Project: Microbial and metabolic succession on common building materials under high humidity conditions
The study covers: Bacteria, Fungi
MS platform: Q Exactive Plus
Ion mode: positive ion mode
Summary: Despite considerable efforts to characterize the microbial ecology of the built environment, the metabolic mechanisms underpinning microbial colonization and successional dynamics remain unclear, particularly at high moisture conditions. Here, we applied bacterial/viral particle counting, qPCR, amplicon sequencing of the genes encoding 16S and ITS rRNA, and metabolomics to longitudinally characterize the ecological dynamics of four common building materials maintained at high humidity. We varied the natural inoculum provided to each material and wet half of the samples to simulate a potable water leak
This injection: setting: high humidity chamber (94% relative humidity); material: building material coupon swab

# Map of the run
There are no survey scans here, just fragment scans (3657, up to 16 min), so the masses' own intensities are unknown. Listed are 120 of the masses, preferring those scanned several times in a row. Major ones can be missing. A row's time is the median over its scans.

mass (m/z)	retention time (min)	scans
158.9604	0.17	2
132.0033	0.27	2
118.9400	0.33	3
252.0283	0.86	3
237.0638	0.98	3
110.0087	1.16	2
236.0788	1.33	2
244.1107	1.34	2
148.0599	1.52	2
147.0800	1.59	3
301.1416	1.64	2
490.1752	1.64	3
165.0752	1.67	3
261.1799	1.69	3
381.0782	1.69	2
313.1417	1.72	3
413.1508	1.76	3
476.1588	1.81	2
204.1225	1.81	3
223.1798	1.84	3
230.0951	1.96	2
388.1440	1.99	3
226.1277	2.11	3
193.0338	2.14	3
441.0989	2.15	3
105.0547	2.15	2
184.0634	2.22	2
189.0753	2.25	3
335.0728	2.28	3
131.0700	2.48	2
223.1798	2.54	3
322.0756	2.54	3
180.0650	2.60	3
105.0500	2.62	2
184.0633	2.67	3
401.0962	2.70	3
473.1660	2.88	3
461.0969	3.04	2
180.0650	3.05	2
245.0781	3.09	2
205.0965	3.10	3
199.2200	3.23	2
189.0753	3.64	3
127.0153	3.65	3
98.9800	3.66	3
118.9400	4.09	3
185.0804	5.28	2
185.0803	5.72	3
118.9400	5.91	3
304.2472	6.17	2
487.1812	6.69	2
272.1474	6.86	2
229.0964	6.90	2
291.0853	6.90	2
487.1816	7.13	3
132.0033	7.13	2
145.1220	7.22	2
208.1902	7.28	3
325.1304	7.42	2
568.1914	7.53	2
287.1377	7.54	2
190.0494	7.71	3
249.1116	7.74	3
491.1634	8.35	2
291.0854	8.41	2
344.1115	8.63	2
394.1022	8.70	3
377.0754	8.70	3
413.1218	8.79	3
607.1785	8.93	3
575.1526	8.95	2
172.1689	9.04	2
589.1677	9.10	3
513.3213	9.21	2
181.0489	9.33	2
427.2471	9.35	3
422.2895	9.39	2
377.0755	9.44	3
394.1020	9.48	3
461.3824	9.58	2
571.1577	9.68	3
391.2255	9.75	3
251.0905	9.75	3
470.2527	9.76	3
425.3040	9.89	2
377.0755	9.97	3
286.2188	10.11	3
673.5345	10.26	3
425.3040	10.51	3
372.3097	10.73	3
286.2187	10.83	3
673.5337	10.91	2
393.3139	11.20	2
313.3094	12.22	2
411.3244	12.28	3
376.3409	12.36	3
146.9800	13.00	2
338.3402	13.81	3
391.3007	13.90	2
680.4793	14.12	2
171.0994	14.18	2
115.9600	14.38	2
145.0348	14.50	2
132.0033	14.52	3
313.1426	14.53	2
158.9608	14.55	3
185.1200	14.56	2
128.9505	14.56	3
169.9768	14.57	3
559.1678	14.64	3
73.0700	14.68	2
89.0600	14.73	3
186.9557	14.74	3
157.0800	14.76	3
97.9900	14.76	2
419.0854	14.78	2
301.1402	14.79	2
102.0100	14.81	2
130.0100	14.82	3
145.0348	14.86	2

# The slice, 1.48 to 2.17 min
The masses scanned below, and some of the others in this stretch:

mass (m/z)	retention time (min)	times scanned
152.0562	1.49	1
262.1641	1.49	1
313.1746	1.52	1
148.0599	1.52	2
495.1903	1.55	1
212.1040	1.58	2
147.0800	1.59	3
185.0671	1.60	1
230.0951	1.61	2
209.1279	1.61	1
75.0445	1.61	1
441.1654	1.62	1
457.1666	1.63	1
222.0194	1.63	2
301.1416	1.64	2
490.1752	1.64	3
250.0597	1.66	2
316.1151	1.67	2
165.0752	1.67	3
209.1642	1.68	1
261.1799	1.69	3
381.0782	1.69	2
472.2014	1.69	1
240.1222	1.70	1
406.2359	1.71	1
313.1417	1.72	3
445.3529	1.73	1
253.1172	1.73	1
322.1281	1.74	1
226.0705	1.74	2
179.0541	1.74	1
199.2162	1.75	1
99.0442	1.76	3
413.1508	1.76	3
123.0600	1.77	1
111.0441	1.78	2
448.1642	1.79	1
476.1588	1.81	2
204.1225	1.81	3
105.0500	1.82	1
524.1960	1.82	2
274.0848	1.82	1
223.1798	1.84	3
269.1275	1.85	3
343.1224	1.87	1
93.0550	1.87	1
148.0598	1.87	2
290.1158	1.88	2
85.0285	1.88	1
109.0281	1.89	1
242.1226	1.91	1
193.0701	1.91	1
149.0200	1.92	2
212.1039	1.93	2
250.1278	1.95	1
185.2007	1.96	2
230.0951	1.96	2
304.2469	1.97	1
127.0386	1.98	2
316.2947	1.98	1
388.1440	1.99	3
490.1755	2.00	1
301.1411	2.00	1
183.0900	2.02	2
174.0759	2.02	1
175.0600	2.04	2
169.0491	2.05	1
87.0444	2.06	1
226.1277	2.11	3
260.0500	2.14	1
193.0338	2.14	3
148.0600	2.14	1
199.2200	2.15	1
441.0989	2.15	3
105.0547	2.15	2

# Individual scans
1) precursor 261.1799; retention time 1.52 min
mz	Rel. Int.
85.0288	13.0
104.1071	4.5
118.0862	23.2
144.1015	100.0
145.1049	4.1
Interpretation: Ion formula C12H25N2O4+; adduct and structure open.
Peak formulas, by exact mass:
  85.0288 C4H5O2+
  104.1071 C5H14NO+
  118.0862 C5H12NO2+
  144.1015 C7H14NO2+

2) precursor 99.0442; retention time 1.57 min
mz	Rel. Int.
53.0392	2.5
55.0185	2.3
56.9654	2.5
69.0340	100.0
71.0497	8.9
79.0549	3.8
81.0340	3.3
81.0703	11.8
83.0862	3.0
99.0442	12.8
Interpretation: Best ion formula, uncertain: C5H7O2+.
Peak formulas, by exact mass:
  69.0340 C4H5O+ (CH2O lost)
  71.0497 C4H7O+ (CO lost)
  99.0442 C5H7O2+ precursor

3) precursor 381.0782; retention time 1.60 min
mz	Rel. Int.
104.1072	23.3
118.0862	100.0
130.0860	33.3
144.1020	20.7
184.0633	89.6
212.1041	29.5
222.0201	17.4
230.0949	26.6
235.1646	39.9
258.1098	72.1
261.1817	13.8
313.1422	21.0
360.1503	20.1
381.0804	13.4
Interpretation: Best ion formula, uncertain: C12H22KO11+. Another ion of the same compound would help confirm this. Some main peaks are unassigned, so the spectrum may be mixed.

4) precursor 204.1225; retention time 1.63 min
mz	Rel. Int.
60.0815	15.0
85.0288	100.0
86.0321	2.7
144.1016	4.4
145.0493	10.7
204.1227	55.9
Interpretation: Level 2: Acetylcarnitine | C9H18NO4 | [M]+ | C[N+](C)(C)CC(CC(=O)O)OC(C)=O In shorthand, CAR 2:0. Compound class: Lipids and lipid-like molecules / Fatty Acyls.
Peak formulas, by exact mass:
  60.0815 C3H10N+ protonated trimethylamine
  85.0288 C4H5O2+ acylcarnitine marker
  144.1016 C7H14NO2+ (C2H4O2 lost)
  145.0493 C6H9O4+ (C3H9N lost)
  204.1227 C9H18NO4+ precursor

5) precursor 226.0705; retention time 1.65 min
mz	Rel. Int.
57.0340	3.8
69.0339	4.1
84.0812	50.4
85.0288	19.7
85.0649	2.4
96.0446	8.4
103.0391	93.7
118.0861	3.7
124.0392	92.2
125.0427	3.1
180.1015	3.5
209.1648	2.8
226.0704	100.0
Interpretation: Ion formula C10H12NO5+; adduct and structure open.
Possible structures for C10H12NO5 [M]+ (probability):
  O=C(O)CC(O)C[n+]1cccc(C(=O)O)c1 (in silico), p=9%
  O=C(O)c1ccc[n+](CCC(O)C(=O)O)c1 (in silico), p=7%
  other, p=84%
Peak formulas, by exact mass:
  57.0340 C3H5O+
  69.0339 C4H5O+
  85.0288 C4H5O2+
  96.0446 C5H6NO+
  103.0391 C4H7O3+
  124.0392 C6H6NO2+
  226.0704 C10H12NO5+ precursor

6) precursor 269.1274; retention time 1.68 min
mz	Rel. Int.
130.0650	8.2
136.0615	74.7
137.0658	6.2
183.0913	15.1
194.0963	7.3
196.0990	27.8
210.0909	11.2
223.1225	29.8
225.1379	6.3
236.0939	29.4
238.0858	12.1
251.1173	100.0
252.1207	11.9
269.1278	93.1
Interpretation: C16H17N2O2+; most likely C16H16N2O2 as [M+H]+. No structure assigned.
Possible structures for C16H16N2O2 [M+H]+ (probability):
  Rugulovasine B, CNC1Cc2c[nH]c3cccc(c23)C12C=C(C)C(=O)O2, p=48%
  CC1=CC2(O)c3cccc4[nH]cc(c34)CC2N(C)C1=O, p=17%
  other, p=35%
Peak formulas, by exact mass:
  130.0650 C9H8N+
  183.0913 C12H11N2+ (C4H6O2 lost)
  194.0963 C14H12N+ (C2H5NO2 lost)
  196.0990 C13H12N2+•
  210.0909 C14H12NO+ (C2H5NO lost)
  223.1225 C15H15N2+ (CH2O2 lost)
  225.1379 C15H17N2+ (CO2 lost)
  236.0939 C15H12N2O+•
  238.0858 C15H12NO2+ (CH5N lost)
  251.1173 C16H15N2O+ (H2O lost)
  269.1278 C16H17N2O2+ precursor

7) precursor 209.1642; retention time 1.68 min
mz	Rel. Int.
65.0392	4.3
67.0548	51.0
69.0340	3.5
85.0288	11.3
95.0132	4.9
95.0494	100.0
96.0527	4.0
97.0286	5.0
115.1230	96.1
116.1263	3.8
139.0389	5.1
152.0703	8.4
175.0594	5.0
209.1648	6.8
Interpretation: C12H21N2O+; most likely C12H20N2O as [M+H]+. No structure assigned.
Possible structures for C12H20N2O [M+H]+ (probability):
  1-(2,6-dimethylpiperazin-1-yl)hexa-2,4-dien-1-one, CC=CC=CC(=O)N1C(C)CNCC1C, p=14%
  1-[(2R,5S)-2,5-dimethylpiperazin-1-yl]hexa-2,4-dien-1-one, CC=CC=CC(=O)N1CC(C)NCC1C, p=11%
  1-(3,5-dimethylpiperazin-1-yl)hexa-2,4-dien-1-one, CC=CC=CC(=O)N1CC(C)NC(C)C1, p=4%
  other, p=71%
Peak formulas, by exact mass:
  65.0392 C5H5+
  67.0548 C5H7+
  95.0494 C6H7O+
  115.1230 C6H15N2+ (C6H6O lost)
  209.1648 C12H21N2O+ precursor

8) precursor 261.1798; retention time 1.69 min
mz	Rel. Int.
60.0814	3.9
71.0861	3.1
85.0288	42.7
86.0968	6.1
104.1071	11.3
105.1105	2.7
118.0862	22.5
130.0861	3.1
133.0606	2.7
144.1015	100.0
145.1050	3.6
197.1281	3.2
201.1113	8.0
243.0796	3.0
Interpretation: Best ion formula, uncertain: C12H25N2O4+.
Peak formulas, by exact mass:
  85.0288 C4H5O2+
  86.0968 C5H12N+
  104.1071 C5H14NO+
  118.0862 C5H12NO2+
  144.1015 C7H14NO2+
  201.1113 C10H17O4+ (C2H8N2 lost)

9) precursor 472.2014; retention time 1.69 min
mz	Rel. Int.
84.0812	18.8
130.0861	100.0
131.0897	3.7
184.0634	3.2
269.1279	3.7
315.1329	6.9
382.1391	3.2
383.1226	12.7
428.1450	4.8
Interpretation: C18H34NO13+; most likely C18H33NO13 as [M+H]+. No structure assigned.
Peak formulas, by exact mass:
  84.0812 C5H10N+
  130.0861 C6H12NO2+

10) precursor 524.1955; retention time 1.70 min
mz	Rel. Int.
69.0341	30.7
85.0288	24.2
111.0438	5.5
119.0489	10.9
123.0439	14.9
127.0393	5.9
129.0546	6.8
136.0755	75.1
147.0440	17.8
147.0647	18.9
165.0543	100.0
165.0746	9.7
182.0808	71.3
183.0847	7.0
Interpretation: Small ions: 129.0546 C6H9O3+, 127.0393 C6H7O3+, 123.0439 C7H7O2+, 85.0288 C4H5O2+, 69.0341 C4H5O+.

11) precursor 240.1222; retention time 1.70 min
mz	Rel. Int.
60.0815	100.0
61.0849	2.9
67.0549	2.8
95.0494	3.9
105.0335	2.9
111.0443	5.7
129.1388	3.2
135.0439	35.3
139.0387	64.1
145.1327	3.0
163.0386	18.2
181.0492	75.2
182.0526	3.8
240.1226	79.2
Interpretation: Ion formula C12H18NO4+; adduct and structure open. Likely class: Carboxylic acids and derivatives.
Possible structures for C12H17NO4 [M]+ (probability):
  3-(3,4-dihydroxyphenyl)-2-(trimethylazaniumyl)propanoate, C[N+](C)(C)C(Cc1ccc(O)c(O)c1)C(=O)[O-], p=40%
  other, p=60%
Peak formulas, by exact mass:
  60.0815 C3H10N+
  111.0443 C6H7O2+
  135.0439 C8H7O2+
  139.0387 C7H7O3+
  163.0386 C9H7O3+
  181.0492 C9H9O4+ (C3H9N lost)
  240.1226 C12H18NO4+ precursor

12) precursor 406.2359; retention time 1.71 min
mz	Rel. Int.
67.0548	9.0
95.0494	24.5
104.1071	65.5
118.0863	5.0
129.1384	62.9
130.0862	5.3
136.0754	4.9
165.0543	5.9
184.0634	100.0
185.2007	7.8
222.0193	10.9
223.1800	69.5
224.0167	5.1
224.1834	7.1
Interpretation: Small ions: 130.0862 C6H12NO2+, 129.1384 C7H17N2+, 104.1071 C5H14NO+, 95.0494 C6H7O+, 67.0548 C5H7+. Commonly read as 104.1071 (choline), though other structures fit. Tentative formulas, best first: C18H36N3O5S+, score 0.14.

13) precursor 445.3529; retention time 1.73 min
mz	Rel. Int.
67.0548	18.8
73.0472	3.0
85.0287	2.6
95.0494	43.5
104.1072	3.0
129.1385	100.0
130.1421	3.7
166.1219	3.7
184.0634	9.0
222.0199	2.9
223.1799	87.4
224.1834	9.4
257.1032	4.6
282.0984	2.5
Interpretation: Ion formula C26H45N4O2+; adduct and structure open.
Peak formulas, by exact mass:
  67.0548 C5H7+
  95.0494 C6H7O+
  129.1385 C7H17N2+
  223.1799 C13H23N2O+

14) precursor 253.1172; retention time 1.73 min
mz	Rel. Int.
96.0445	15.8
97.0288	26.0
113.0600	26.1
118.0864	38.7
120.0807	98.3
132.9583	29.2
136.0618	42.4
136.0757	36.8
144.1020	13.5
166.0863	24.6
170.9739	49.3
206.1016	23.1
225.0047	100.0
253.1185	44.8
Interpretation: Best ion formula, uncertain: C12H17N2O4+. A better scan would help confirm this.
Peak formulas, by exact mass:
  96.0445 C5H6NO+
  97.0288 C5H5O2+
  113.0600 C6H9O2+
  118.0864 C5H12NO2+
  120.0807 C8H10N+
  136.0757 C8H10NO+
  144.1020 C7H14NO2+
  166.0863 C9H12NO2+ (C3H5NO2 lost)
  253.1185 C12H17N2O4+ precursor

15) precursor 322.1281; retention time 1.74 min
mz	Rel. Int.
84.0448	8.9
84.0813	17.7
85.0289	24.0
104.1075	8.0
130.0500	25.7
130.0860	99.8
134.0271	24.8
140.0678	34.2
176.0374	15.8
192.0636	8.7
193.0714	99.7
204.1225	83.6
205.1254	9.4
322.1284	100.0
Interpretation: Best ion formula, uncertain: C17H16N5O2+.

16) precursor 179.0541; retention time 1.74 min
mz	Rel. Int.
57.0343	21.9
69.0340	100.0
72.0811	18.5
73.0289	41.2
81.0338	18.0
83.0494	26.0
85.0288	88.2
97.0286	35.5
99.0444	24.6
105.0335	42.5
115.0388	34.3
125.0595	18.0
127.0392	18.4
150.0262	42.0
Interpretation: C6H11O6+; most likely C6H10O6 as [M+H]+. No structure assigned.
Possible structures for C6H10O6 [M+H]+ (probability):
  Glucono-1,5-lactone, O=C1OC(CO)C(O)C(O)C1O, p=21%
  2,6-dioxabicyclo[3.2.1]octane-3,4,7,8-tetrol, OC1OC2C(O)OC(C1O)C2O, p=19%
  2,3,3a,5,6,6a-hexahydrofuro[3,2-b]furan-2,3,5,6-tetrol, OC1OC2C(O)C(O)OC2C1O, p=8%
  other, p=52%
Peak formulas, by exact mass:
  57.0343 C3H5O+
  69.0340 C4H5O+
  73.0289 C3H5O2+
  81.0338 C5H5O+
  83.0494 C5H7O+ (CH4O5 lost)
  85.0288 C4H5O2+ (C2H6O4 lost)
  97.0286 C5H5O2+
  99.0444 C5H7O2+ (CH4O4 lost)
  115.0388 C5H7O3+ (CH2O2 + H2O lost)

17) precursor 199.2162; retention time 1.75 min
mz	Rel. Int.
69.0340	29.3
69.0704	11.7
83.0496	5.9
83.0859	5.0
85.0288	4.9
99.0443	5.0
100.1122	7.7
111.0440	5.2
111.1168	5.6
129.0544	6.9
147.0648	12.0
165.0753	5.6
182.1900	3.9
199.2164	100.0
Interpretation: Best ion formula, uncertain: C12H27N2+.

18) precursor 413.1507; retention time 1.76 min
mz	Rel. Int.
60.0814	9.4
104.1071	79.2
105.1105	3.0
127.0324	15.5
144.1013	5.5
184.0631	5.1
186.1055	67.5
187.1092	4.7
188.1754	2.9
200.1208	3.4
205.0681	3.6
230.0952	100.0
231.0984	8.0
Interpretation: Small ions: 104.1071 C5H14NO+, 60.0814 C3H10N+. Commonly read as 104.1071 (choline), though other structures fit.

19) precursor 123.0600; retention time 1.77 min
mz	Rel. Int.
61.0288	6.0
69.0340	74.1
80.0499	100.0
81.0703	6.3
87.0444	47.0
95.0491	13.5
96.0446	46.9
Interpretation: No annotation.

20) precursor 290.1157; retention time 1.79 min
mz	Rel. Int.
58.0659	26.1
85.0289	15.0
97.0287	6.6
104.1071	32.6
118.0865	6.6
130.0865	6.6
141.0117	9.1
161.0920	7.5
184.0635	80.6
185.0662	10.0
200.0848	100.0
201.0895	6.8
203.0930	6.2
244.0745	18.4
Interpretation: Mass differences fit C2H6O to 244.0745. Tentative formulas, best first: C11H20N3O4S+, score 0.51. If right, neutral C11H19N3O4S, [M+H]+. Assuming C11H20N3O4S+: fragments: 244.0745 C9H14N3O3S+, 200.0848 C8H14N3OS+, 184.0635 C5H14NO4S+, 161.0920 C6H13N2O3+, 141.0117 C5H5N2OS+, 130.0865 C6H12NO2+, 118.0865 C5H12NO2+, 104.1071 C5H14NO+, 97.0287 C5H5O2+, 85.0289 C4H5O2+, 58.0659 C3H8N+.

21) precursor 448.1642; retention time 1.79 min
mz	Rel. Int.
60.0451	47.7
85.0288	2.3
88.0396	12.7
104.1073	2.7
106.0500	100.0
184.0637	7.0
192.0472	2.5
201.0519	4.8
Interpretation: Small ions: 106.0500 C3H8NO3+, 88.0396 C3H6NO2+, 60.0451 C2H6NO+.

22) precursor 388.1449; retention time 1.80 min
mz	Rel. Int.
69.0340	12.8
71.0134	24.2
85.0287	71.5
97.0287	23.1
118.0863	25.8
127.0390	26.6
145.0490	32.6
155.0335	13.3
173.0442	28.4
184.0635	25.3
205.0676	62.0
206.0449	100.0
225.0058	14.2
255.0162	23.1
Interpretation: Best ion formula, uncertain: C13H26NO12+.
Peak formulas, by exact mass:
  69.0340 C4H5O+
  71.0134 C3H3O2+
  85.0287 C4H5O2+
  97.0287 C5H5O2+
  127.0390 C6H7O3+
  145.0490 C6H9O4+
  155.0335 C7H7O4+
  173.0442 C7H9O5+
  206.0449 C10H8NO4+

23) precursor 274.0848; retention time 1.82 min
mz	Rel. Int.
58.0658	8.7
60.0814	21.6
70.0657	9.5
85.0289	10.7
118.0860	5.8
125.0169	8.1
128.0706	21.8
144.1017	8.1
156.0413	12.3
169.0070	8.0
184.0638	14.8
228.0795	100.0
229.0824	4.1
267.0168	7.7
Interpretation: C10H16N3O4S+; most likely C10H15N3O4S as [M+H]+. No structure assigned.
Peak formulas, by exact mass:
  58.0658 C3H8N+
  60.0814 C3H10N+
  70.0657 C4H8N+
  85.0289 C4H5O2+
  118.0860 C5H12NO2+
  125.0169 C5H5N2S+
  128.0706 C6H10NO2+
  144.1017 C7H14NO2+
  156.0413 C7H8O4+•
  169.0070 C6H5N2O2S+
  228.0795 C9H14N3O2S+ (CH2O2 lost)

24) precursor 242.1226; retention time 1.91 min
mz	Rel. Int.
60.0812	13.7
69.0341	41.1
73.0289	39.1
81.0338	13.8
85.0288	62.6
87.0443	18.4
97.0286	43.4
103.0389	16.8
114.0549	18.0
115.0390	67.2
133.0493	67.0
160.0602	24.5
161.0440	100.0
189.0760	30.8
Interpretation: Ion formula C8H20NO7+; adduct and structure open.
Peak formulas, by exact mass:
  69.0341 C4H5O+
  73.0289 C3H5O2+
  81.0338 C5H5O+
  85.0288 C4H5O2+
  87.0443 C4H7O2+
  97.0286 C5H5O2+
  103.0389 C4H7O3+
  115.0390 C5H7O3+
  133.0493 C5H9O4+
  160.0602 C6H10NO4+
  161.0440 C6H9O5+
  189.0760 C8H13O5+ (2 H2O + NH3 lost)

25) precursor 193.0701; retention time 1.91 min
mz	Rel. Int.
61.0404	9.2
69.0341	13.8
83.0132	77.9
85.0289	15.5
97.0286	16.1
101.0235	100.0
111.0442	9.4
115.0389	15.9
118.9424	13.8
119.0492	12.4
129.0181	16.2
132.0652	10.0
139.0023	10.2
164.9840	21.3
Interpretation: C7H13O6+; most likely C7H12O6 as [M+H]+. No structure assigned.
Peak formulas, by exact mass:
  69.0341 C4H5O+
  83.0132 C4H3O2+
  85.0289 C4H5O2+
  97.0286 C5H5O2+
  101.0235 C4H5O3+ (C3H8O3 lost)
  111.0442 C6H7O2+
  115.0389 C5H7O3+ (C2H6O3 lost)
  129.0181 C5H5O4+

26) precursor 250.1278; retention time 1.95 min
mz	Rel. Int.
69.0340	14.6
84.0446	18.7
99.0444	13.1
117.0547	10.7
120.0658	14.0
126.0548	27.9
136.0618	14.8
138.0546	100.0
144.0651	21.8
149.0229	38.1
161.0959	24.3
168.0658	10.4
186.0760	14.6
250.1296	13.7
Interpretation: C10H20NO6+; most likely C10H19NO6 as [M+H]+. No structure assigned. Likely class: Organooxygen compounds.
Peak formulas, by exact mass:
  69.0340 C4H5O+
  84.0446 C4H6NO+
  99.0444 C5H7O2+
  117.0547 C5H9O3+
  120.0658 C4H10NO3+
  126.0548 C6H8NO2+
  138.0546 C7H8NO2+
  144.0651 C6H10NO3+
  168.0658 C8H10NO3+
  186.0760 C8H12NO4+
  250.1296 C10H20NO6+ precursor

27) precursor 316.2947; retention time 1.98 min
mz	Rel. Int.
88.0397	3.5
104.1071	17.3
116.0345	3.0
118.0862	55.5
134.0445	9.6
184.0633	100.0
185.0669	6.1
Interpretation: Small ions: 118.0862 C5H12NO2+, 104.1071 C5H14NO+. Commonly read as 104.1071 (choline), though other structures fit.

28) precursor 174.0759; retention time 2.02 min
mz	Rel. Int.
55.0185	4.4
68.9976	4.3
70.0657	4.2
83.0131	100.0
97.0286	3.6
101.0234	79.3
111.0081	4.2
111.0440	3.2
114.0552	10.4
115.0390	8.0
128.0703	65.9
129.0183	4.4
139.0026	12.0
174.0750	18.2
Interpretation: Ion formula C7H12NO4+; adduct and structure open.
Peak formulas, by exact mass:
  55.0185 C3H3O+
  68.9976 C3HO2+
  83.0131 C4H3O2+ (C3H9NO2 lost)
  101.0234 C4H5O3+ (C3H7NO lost)
  111.0081 C5H3O3+
  115.0390 C5H7O3+ (C2H5NO lost)
  129.0183 C5H5O4+ (C2H7N lost)
  174.0750 C7H12NO4+ precursor

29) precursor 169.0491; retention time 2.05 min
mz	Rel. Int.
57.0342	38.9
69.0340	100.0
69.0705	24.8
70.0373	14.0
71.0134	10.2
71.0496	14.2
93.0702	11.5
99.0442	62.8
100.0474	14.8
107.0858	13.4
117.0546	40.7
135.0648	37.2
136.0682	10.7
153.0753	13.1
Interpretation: Ion formula C8H9O4+; adduct and structure open.
Peak formulas, by exact mass:
  57.0342 C3H5O+
  69.0340 C4H5O+
  69.0705 C5H9+ (C3O4 lost)
  71.0134 C3H3O2+ (C5H6O2 lost)
  71.0496 C4H7O+ (C4H2O3 lost)
  99.0442 C5H7O2+ (C3H2O2 lost)

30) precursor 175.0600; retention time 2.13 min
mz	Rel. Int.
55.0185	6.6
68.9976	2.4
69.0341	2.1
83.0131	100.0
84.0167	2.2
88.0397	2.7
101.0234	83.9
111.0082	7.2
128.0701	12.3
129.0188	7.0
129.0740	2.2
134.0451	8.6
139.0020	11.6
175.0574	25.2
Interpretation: Best ion formula, uncertain: C7H11O5+.
Peak formulas, by exact mass:
  55.0185 C3H3O+
  83.0131 C4H3O2+ (C3H8O3 lost)
  101.0234 C4H5O3+ (C3H6O2 lost)
  111.0082 C5H3O3+
  129.0188 C5H5O4+ (C2H6O lost)

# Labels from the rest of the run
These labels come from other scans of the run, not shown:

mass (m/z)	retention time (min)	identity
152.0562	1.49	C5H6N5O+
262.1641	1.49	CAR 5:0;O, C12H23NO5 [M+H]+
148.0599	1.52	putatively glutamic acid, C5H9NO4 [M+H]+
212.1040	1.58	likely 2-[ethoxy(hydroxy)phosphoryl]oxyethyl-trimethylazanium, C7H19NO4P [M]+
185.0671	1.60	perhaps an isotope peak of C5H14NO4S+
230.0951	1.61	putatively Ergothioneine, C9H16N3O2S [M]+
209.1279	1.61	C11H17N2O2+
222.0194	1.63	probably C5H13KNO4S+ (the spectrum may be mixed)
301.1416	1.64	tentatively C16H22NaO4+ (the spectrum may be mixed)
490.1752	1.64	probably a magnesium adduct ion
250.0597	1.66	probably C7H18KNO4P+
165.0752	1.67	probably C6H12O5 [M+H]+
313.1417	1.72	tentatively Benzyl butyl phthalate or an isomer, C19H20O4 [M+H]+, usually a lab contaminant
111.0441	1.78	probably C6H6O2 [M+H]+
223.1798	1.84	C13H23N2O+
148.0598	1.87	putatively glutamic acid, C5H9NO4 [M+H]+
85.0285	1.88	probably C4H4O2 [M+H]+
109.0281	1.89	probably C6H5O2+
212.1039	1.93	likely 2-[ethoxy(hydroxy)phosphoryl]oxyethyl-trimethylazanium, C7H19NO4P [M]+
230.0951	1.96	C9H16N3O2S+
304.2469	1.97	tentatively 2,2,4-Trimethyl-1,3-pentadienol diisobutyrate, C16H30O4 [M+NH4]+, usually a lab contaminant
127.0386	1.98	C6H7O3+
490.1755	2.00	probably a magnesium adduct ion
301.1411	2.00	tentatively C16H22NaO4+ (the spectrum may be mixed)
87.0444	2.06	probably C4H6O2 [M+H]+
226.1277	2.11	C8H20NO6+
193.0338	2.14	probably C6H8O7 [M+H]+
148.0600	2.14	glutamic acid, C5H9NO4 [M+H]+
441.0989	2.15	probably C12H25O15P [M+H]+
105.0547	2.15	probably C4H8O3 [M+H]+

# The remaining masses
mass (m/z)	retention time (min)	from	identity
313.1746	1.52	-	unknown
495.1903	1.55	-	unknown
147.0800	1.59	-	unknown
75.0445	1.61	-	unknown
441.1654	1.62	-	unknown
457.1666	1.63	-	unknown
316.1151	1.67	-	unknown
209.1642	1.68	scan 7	probably C12H20N2O [M+H]+
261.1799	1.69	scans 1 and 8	C12H25N2O4+
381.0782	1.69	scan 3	tentatively C12H22KO11+ (the spectrum may be mixed)
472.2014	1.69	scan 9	probably C18H33NO13 [M+H]+
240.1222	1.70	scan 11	C12H18NO4+
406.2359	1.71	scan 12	unknown
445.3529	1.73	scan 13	C26H45N4O2+
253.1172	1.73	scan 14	tentatively C12H17N2O4+
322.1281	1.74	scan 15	tentatively C17H16N5O2+
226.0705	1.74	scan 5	C10H12NO5+
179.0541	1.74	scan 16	probably C6H10O6 [M+H]+
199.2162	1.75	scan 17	tentatively C12H27N2+
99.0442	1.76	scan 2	tentatively C5H7O2+
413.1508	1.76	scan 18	unknown
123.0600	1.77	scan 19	unknown
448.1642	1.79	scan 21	unknown
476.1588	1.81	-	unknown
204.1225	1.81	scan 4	putatively Acetylcarnitine, C9H18NO4 [M]+
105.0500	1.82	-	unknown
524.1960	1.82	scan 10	unknown
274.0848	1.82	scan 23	probably C10H15N3O4S [M+H]+
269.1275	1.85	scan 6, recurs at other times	probably C16H16N2O2 [M+H]+ (perhaps background, or a peak's tail)
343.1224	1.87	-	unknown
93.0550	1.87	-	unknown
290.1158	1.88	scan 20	unknown
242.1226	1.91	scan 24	C8H20NO7+
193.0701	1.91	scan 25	probably C7H12O6 [M+H]+
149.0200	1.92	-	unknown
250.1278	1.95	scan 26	probably C10H19NO6 [M+H]+
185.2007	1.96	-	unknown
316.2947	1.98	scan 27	unknown
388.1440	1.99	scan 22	tentatively C13H26NO12+
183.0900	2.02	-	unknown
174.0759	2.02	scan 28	C7H12NO4+
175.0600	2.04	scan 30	tentatively C7H11O5+
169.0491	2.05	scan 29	C8H9O4+
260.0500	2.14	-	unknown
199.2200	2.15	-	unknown